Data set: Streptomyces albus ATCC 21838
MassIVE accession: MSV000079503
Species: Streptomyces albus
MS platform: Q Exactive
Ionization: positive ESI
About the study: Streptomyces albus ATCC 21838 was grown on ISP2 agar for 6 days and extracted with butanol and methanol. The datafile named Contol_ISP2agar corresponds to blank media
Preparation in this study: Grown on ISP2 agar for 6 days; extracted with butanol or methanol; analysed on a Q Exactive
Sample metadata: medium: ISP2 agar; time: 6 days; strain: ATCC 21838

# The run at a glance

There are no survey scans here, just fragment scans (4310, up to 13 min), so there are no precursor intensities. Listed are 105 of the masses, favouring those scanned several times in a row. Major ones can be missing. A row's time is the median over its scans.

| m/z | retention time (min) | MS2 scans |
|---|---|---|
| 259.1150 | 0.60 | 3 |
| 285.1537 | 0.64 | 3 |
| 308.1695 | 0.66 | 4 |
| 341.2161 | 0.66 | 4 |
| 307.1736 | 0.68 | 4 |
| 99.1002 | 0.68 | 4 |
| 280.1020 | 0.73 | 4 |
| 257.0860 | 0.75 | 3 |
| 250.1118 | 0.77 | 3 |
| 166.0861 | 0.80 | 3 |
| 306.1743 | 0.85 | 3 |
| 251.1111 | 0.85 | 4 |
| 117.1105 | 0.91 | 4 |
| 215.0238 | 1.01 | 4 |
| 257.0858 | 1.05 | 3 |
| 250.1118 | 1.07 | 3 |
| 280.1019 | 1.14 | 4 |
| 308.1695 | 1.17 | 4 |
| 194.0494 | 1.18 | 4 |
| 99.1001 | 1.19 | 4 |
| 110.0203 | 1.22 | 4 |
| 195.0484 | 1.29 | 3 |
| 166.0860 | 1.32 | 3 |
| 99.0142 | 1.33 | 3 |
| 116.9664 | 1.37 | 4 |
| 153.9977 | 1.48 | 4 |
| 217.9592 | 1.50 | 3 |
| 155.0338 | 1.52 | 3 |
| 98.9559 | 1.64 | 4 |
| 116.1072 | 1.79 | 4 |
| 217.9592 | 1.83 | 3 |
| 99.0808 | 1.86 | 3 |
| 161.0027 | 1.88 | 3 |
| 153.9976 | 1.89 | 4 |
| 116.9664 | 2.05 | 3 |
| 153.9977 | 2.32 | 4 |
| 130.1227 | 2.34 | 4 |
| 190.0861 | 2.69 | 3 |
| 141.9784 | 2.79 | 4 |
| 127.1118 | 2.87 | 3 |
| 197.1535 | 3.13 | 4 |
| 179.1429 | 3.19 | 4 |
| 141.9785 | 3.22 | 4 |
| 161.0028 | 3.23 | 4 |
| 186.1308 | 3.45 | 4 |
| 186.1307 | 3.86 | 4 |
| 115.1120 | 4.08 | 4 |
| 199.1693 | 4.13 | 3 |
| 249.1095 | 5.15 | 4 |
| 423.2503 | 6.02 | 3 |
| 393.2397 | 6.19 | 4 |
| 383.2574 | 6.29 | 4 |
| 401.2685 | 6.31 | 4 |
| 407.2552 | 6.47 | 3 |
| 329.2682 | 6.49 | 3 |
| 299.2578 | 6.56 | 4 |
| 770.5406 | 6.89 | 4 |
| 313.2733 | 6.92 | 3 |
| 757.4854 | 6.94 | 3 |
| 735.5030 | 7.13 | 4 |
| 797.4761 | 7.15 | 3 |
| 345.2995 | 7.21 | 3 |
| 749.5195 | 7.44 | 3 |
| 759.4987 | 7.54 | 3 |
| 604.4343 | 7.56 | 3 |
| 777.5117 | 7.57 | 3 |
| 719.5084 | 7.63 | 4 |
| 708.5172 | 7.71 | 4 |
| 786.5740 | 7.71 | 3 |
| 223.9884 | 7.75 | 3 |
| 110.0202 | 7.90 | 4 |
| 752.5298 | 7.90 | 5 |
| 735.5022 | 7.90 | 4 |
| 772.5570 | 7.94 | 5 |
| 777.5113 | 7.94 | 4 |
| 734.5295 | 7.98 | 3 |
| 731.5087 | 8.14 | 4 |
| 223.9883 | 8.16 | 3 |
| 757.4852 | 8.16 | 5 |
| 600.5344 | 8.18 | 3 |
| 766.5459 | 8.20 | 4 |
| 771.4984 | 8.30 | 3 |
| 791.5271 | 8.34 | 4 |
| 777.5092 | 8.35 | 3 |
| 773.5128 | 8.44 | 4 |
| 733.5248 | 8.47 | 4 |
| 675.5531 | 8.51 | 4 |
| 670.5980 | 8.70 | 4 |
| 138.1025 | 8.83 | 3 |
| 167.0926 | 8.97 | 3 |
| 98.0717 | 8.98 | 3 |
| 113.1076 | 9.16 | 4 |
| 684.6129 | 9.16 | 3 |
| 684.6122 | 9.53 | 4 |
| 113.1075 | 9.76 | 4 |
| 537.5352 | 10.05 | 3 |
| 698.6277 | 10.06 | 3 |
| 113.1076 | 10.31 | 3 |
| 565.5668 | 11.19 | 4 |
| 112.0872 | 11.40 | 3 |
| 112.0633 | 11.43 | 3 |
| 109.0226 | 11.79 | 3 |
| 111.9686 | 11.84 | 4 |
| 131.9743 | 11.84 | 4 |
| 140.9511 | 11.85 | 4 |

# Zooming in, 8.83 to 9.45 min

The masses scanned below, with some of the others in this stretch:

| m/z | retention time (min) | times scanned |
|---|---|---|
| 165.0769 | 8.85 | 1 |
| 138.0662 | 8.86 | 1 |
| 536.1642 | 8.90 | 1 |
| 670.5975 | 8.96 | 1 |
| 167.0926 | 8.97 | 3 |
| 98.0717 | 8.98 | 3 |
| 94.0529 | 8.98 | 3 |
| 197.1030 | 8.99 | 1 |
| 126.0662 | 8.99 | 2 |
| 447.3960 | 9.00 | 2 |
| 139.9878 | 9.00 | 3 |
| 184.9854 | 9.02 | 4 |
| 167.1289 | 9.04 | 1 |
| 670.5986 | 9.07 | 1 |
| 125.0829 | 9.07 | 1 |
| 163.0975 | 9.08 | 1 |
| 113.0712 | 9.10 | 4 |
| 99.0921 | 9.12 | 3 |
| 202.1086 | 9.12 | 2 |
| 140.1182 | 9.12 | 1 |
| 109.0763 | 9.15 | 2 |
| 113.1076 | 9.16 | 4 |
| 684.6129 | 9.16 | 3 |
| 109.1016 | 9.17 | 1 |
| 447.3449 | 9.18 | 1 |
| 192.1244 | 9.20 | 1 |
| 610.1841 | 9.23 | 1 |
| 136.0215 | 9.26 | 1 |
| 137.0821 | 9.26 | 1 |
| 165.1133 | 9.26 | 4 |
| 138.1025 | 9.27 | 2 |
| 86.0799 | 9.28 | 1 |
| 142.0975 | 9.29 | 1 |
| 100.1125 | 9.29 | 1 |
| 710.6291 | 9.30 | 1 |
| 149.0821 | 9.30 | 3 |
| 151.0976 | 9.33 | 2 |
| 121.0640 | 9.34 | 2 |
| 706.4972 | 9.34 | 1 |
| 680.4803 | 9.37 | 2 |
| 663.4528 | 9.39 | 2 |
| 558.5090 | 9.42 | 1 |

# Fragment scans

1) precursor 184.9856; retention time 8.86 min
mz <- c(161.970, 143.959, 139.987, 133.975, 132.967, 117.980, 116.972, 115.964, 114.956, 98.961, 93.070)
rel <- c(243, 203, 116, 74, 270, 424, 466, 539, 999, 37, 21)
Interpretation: Likely inorganic or metal-containing ion.

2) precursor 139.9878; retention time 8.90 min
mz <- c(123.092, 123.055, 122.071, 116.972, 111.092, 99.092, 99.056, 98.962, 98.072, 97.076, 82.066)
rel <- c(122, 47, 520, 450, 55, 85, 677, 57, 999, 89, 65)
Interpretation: No formula scored well. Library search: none.

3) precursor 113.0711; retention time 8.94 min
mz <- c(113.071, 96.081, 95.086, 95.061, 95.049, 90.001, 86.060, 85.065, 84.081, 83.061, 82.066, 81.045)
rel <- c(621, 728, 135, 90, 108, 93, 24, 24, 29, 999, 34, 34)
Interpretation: Likely formula C5H8N2O ([M+H]+, ion C5H9N2O+).
Possible structures for C5H8N2O [M+H]+ (probability):
0.07 (1-methylpyrazol-4-yl)methanol, Cn1cc(CO)cn1
0.05 2H-pyrimidin-1-ylmethanol, OCN1C=CC=NC1
0.04 (2-methylpyrazol-3-yl)methanol, Cn1nccc1CO
0.04 (4-methylpyrazol-1-yl)methanol, Cc1cnn(CO)c1
0.80 something else
Assigned peaks:
113.071: C5H9N2O+ (precursor)
95.061: C5H7N2+ (loss of H2O)
83.061: C4H7N2+ (loss of CH2O)

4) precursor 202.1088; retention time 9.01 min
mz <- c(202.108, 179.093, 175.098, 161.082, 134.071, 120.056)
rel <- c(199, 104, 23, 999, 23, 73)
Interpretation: The ion is C10H12N5+.
Assigned peaks:
202.108: C10H12N5+ (precursor)
161.082: C8H9N4+ (loss of C2H3N)
120.056: C6H6N3+ (loss of C4H6N2)

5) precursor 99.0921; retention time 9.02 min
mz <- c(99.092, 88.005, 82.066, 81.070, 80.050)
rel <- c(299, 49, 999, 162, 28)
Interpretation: Best ion formula, uncertain: C5H11N2+.
Assigned peaks:
99.092: C5H11N2+ (precursor)
82.066: C5H8N+ (loss of NH3)

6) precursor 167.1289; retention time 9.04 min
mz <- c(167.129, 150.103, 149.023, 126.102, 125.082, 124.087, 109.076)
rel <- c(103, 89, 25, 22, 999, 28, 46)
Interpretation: Likely formula C8H14N4 ([M+H]+, ion C8H15N4+).
Assigned peaks:
167.129: C8H15N4+ (precursor)
150.103: C8H12N3+ (loss of NH3)
125.082: C5H9N4+ (loss of C3H6)
109.076: C6H9N2+ (loss of C2H6N2)

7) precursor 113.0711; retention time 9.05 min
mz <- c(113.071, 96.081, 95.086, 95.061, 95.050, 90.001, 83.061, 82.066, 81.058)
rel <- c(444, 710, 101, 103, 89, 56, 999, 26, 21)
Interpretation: Likely formula C5H8N2O ([M+H]+, ion C5H9N2O+).
Possible structures for C5H8N2O [M+H]+ (probability):
0.07 (1-methylpyrazol-4-yl)methanol, Cn1cc(CO)cn1
0.05 2H-pyrimidin-1-ylmethanol, OCN1C=CC=NC1
0.04 (2-methylpyrazol-3-yl)methanol, Cn1nccc1CO
0.04 (4-methylpyrazol-1-yl)methanol, Cc1cnn(CO)c1
0.80 something else
Assigned peaks:
113.071: C5H9N2O+ (precursor)
95.061: C5H7N2+ (loss of H2O)
83.061: C4H7N2+ (loss of CH2O)

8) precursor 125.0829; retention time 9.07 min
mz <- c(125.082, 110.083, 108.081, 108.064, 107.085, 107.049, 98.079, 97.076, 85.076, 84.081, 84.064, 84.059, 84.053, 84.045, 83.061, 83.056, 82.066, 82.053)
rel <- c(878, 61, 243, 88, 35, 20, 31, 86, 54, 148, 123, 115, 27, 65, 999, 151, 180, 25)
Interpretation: Fragments with one fitting formula: 108.081 C7H10N+, 97.076 C5H9N2+, 84.081 C5H10N+, 84.045 C4H6NO+, 83.061 C4H7N2+, 82.066 C5H8N+. No formula scored well. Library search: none.

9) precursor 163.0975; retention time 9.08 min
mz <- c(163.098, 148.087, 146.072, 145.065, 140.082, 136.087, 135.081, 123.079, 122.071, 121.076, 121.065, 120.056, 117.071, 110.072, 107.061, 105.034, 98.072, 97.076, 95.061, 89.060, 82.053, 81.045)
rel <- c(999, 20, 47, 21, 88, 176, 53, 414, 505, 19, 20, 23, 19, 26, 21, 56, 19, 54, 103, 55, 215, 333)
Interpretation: The ion is C8H11N4+.
Assigned peaks:
163.098: C8H11N4+ (precursor)
146.072: C8H8N3+ (loss of NH3)
136.087: C7H10N3+ (loss of HCN)
123.079: C6H9N3+•
122.071: C6H8N3+ (loss of C2H3N)
120.056: C6H6N3+ (loss of C2H5N)
110.072: C5H8N3+ (loss of C3H3N)
107.061: C6H7N2+ (loss of C2H4N2)
97.076: C5H9N2+ (loss of C3H2N2)
95.061: C5H7N2+ (loss of C3H4N2)
81.045: C4H5N2+ (loss of C4H6N2)

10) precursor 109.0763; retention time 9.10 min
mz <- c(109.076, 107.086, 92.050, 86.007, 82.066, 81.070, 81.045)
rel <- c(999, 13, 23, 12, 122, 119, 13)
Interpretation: Likely formula C6H8N2 ([M+H]+, ion C6H9N2+).
Possible structures for C6H8N2 [M+H]+ (probability):
0.19 Adiponitrile, N#CCCCCC#N
0.81 something else
Assigned peaks:
109.076: C6H9N2+ (precursor)
92.050: C6H6N+ (loss of NH3)
82.066: C5H8N+ (loss of HCN)
81.045: C4H5N2+ (loss of C2H4)

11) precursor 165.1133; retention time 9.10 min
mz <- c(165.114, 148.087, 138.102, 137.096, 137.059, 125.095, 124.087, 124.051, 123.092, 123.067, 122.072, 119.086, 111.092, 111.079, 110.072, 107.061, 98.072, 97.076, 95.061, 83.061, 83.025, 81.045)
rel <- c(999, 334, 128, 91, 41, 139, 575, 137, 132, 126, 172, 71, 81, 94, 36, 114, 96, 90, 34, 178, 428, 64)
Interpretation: The ion is C8H13N4+.
Assigned peaks:
165.114: C8H13N4+ (precursor)
148.087: C8H10N3+ (loss of NH3)
138.102: C7H12N3+ (loss of HCN)
124.087: C6H10N3+ (loss of C2H3N)
123.092: C7H11N2+ (loss of CH2N2)
123.067: C5H7N4+ (loss of C3H6)
122.072: C6H8N3+ (loss of C2H5N)
111.092: C6H11N2+ (loss of C2H2N2)
110.072: C5H8N3+ (loss of C3H5N)
107.061: C6H7N2+ (loss of C2H6N2)
98.072: C4H8N3+ (loss of C4H5N)
97.076: C5H9N2+ (loss of C3H4N2)
95.061: C5H7N2+ (loss of C3H6N2)
83.061: C4H7N2+ (loss of C4H6N2)
81.045: C4H5N2+ (loss of C4H8N2)

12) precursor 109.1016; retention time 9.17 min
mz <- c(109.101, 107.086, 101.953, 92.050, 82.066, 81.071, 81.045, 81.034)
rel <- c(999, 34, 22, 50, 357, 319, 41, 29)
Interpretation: Best ion formula, uncertain: C8H13+. This scan alone may not settle the call.

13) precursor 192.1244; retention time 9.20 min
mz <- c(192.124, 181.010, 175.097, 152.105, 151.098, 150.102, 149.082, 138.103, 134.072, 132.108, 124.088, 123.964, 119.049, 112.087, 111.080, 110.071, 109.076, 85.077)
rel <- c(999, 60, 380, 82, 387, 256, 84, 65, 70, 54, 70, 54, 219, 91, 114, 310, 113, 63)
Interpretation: The ion is C9H14N5+.
Assigned peaks:
192.124: C9H14N5+ (precursor)
175.097: C9H11N4+ (loss of NH3)
151.098: C7H11N4+ (loss of C2H3N)
150.102: C8H12N3+ (loss of CH2N2)
149.082: C7H9N4+ (loss of C2H5N)
138.103: C7H12N3+ (loss of C2H2N2)
134.072: C7H8N3+ (loss of C2H6N2)
124.088: C6H10N3+ (loss of C3H4N2)
112.087: C5H10N3+ (loss of C4H4N2)
110.071: C5H8N3+ (loss of C4H6N2)
109.076: C6H9N2+ (loss of C3H5N3)
85.077: C4H9N2+

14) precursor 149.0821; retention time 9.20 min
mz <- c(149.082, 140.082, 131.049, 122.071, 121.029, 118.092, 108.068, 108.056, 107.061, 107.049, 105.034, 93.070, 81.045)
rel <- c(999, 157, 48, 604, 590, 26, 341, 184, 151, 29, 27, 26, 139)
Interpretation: The ion is C7H9N4+.
Assigned peaks:
149.082: C7H9N4+ (precursor)
122.071: C6H8N3+ (loss of HCN)
108.068: C6H8N2+•
108.056: C5H6N3+ (loss of C2H3N)
107.061: C6H7N2+ (loss of CH2N2)
81.045: C4H5N2+ (loss of C3H4N2)

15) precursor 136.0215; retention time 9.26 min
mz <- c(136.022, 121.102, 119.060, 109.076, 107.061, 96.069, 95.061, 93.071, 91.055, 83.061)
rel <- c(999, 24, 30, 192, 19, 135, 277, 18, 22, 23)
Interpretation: Best ion formula, uncertain: C7H6NS+.

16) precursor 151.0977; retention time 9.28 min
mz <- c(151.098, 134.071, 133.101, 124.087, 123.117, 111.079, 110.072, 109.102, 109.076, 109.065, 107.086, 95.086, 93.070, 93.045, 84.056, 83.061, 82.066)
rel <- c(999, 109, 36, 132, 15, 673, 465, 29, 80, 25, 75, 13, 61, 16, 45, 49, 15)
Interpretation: The ion is C7H11N4+.
Assigned peaks:
151.098: C7H11N4+ (precursor)
134.071: C7H8N3+ (loss of NH3)
124.087: C6H10N3+ (loss of HCN)
110.072: C5H8N3+ (loss of C2H3N)
109.076: C6H9N2+ (loss of CH2N2)
84.056: C3H6N3+ (loss of C4H5N)
83.061: C4H7N2+ (loss of C3H4N2)

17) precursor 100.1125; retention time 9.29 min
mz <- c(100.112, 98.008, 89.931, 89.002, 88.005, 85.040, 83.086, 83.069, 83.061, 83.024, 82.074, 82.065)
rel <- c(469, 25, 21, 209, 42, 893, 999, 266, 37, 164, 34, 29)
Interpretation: Best ion formula, uncertain: C6H14N+.

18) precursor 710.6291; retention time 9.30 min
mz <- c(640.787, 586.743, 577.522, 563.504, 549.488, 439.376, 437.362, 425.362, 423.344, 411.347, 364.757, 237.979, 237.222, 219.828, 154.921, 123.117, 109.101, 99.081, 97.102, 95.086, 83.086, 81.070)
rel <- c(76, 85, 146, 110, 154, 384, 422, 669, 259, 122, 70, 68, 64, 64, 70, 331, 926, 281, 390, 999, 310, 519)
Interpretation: Level 3: TG 40:1 | C43H80O6 | [M+NH4]+.
Assigned peaks:
577.522: C37H69O4+
563.504: C36H67O4+
549.488: C35H65O4+
437.362: C27H49O4+
425.362: C26H49O4+
411.347: C25H47O4+
237.222: C16H29O+
123.117: C9H15+
109.101: C8H13+
99.081: C6H11O+
97.102: C7H13+
95.086: C7H11+
83.086: C6H11+
81.070: C6H9+

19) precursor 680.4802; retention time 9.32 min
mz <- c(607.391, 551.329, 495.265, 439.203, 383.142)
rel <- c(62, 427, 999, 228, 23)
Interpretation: The ion is C42H67NO4P+. This ion alone may not settle the call.
Assigned peaks:
607.391: C38H56O4P+ (loss of C4H11N)
551.329: C34H48O4P+
495.265: C30H40O4P+
439.203: C26H32O4P+

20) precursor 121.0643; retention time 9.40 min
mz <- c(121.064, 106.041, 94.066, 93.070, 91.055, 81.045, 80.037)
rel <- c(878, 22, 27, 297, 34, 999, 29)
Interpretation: Neutral losses: CO to 93.070. Fragments with one fitting formula: 93.070 C7H9+, 81.045 C4H5N2+. No formula scored well. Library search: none.

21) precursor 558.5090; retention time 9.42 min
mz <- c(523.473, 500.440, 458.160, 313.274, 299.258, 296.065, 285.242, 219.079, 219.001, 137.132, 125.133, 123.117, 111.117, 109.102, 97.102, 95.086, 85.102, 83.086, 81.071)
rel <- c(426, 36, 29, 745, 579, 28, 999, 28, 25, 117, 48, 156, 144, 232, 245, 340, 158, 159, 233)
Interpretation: [M+NH4]+ of DG 30:0, C33H64O5 (rule-based lipid annotation).
Assigned peaks:
523.473: C33H63O4+ (loss of H2O + NH3)
313.274: C19H37O3+
299.258: C18H35O3+
285.242: C17H33O3+
137.132: C10H17+
125.133: C9H17+
123.117: C9H15+
111.117: C8H15+
109.102: C8H13+
97.102: C7H13+
95.086: C7H11+
85.102: C6H13+
83.086: C6H11+
81.071: C6H9+

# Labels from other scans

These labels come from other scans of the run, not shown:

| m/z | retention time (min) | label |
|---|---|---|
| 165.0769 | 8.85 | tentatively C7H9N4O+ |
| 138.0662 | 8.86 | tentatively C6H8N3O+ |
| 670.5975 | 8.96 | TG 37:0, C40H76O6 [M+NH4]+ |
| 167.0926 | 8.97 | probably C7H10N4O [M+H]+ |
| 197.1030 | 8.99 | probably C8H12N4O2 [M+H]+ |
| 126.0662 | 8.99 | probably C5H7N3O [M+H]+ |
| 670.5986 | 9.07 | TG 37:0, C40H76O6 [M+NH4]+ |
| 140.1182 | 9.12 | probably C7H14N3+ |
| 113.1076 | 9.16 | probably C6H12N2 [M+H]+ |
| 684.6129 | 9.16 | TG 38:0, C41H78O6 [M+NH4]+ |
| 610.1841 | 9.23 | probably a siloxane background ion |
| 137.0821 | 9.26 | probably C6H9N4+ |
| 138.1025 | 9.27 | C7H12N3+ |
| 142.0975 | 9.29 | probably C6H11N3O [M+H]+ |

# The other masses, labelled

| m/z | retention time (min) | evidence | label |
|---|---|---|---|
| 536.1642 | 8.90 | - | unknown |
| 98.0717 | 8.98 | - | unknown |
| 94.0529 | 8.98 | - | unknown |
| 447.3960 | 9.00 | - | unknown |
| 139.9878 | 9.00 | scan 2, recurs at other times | unknown (perhaps background, or a peak's tail) |
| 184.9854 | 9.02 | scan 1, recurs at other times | probably an inorganic or metal-containing ion (perhaps background, or a peak's tail) |
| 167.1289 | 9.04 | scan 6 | probably C8H14N4 [M+H]+ |
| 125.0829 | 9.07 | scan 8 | unknown |
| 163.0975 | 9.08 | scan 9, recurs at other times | C8H11N4+ (perhaps background, or a peak's tail) |
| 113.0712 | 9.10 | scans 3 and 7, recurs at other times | probably C5H8N2O [M+H]+ (perhaps background, or a peak's tail) |
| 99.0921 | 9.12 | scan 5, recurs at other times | tentatively C5H11N2+ (perhaps background, or a peak's tail) |
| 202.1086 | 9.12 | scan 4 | C10H12N5+ |
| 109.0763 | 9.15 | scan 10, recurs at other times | probably C6H8N2 [M+H]+ (perhaps background, or a peak's tail) |
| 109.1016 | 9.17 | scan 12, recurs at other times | tentatively C8H13+ (perhaps background, or a peak's tail) |
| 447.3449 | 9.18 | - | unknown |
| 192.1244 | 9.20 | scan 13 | C9H14N5+ |
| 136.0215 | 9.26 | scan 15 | tentatively C7H6NS+ |
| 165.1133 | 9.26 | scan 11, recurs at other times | C8H13N4+ (perhaps background, or a peak's tail) |
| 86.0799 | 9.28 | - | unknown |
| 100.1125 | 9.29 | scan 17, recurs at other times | tentatively C6H14N+ (perhaps background, or a peak's tail) |
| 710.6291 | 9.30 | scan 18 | TG 40:1, C43H80O6 [M+NH4]+ |
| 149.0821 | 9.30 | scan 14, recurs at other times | C7H9N4+ (perhaps background, or a peak's tail) |
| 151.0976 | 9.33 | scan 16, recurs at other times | C7H11N4+ (perhaps background, or a peak's tail) |
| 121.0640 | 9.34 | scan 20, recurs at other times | unknown (perhaps background, or a peak's tail) |
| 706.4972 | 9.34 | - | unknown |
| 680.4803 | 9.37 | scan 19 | probably C42H67NO4P+ |
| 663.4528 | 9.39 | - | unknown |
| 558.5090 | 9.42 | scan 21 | DG 30:0, C33H64O5 [M+NH4]+ |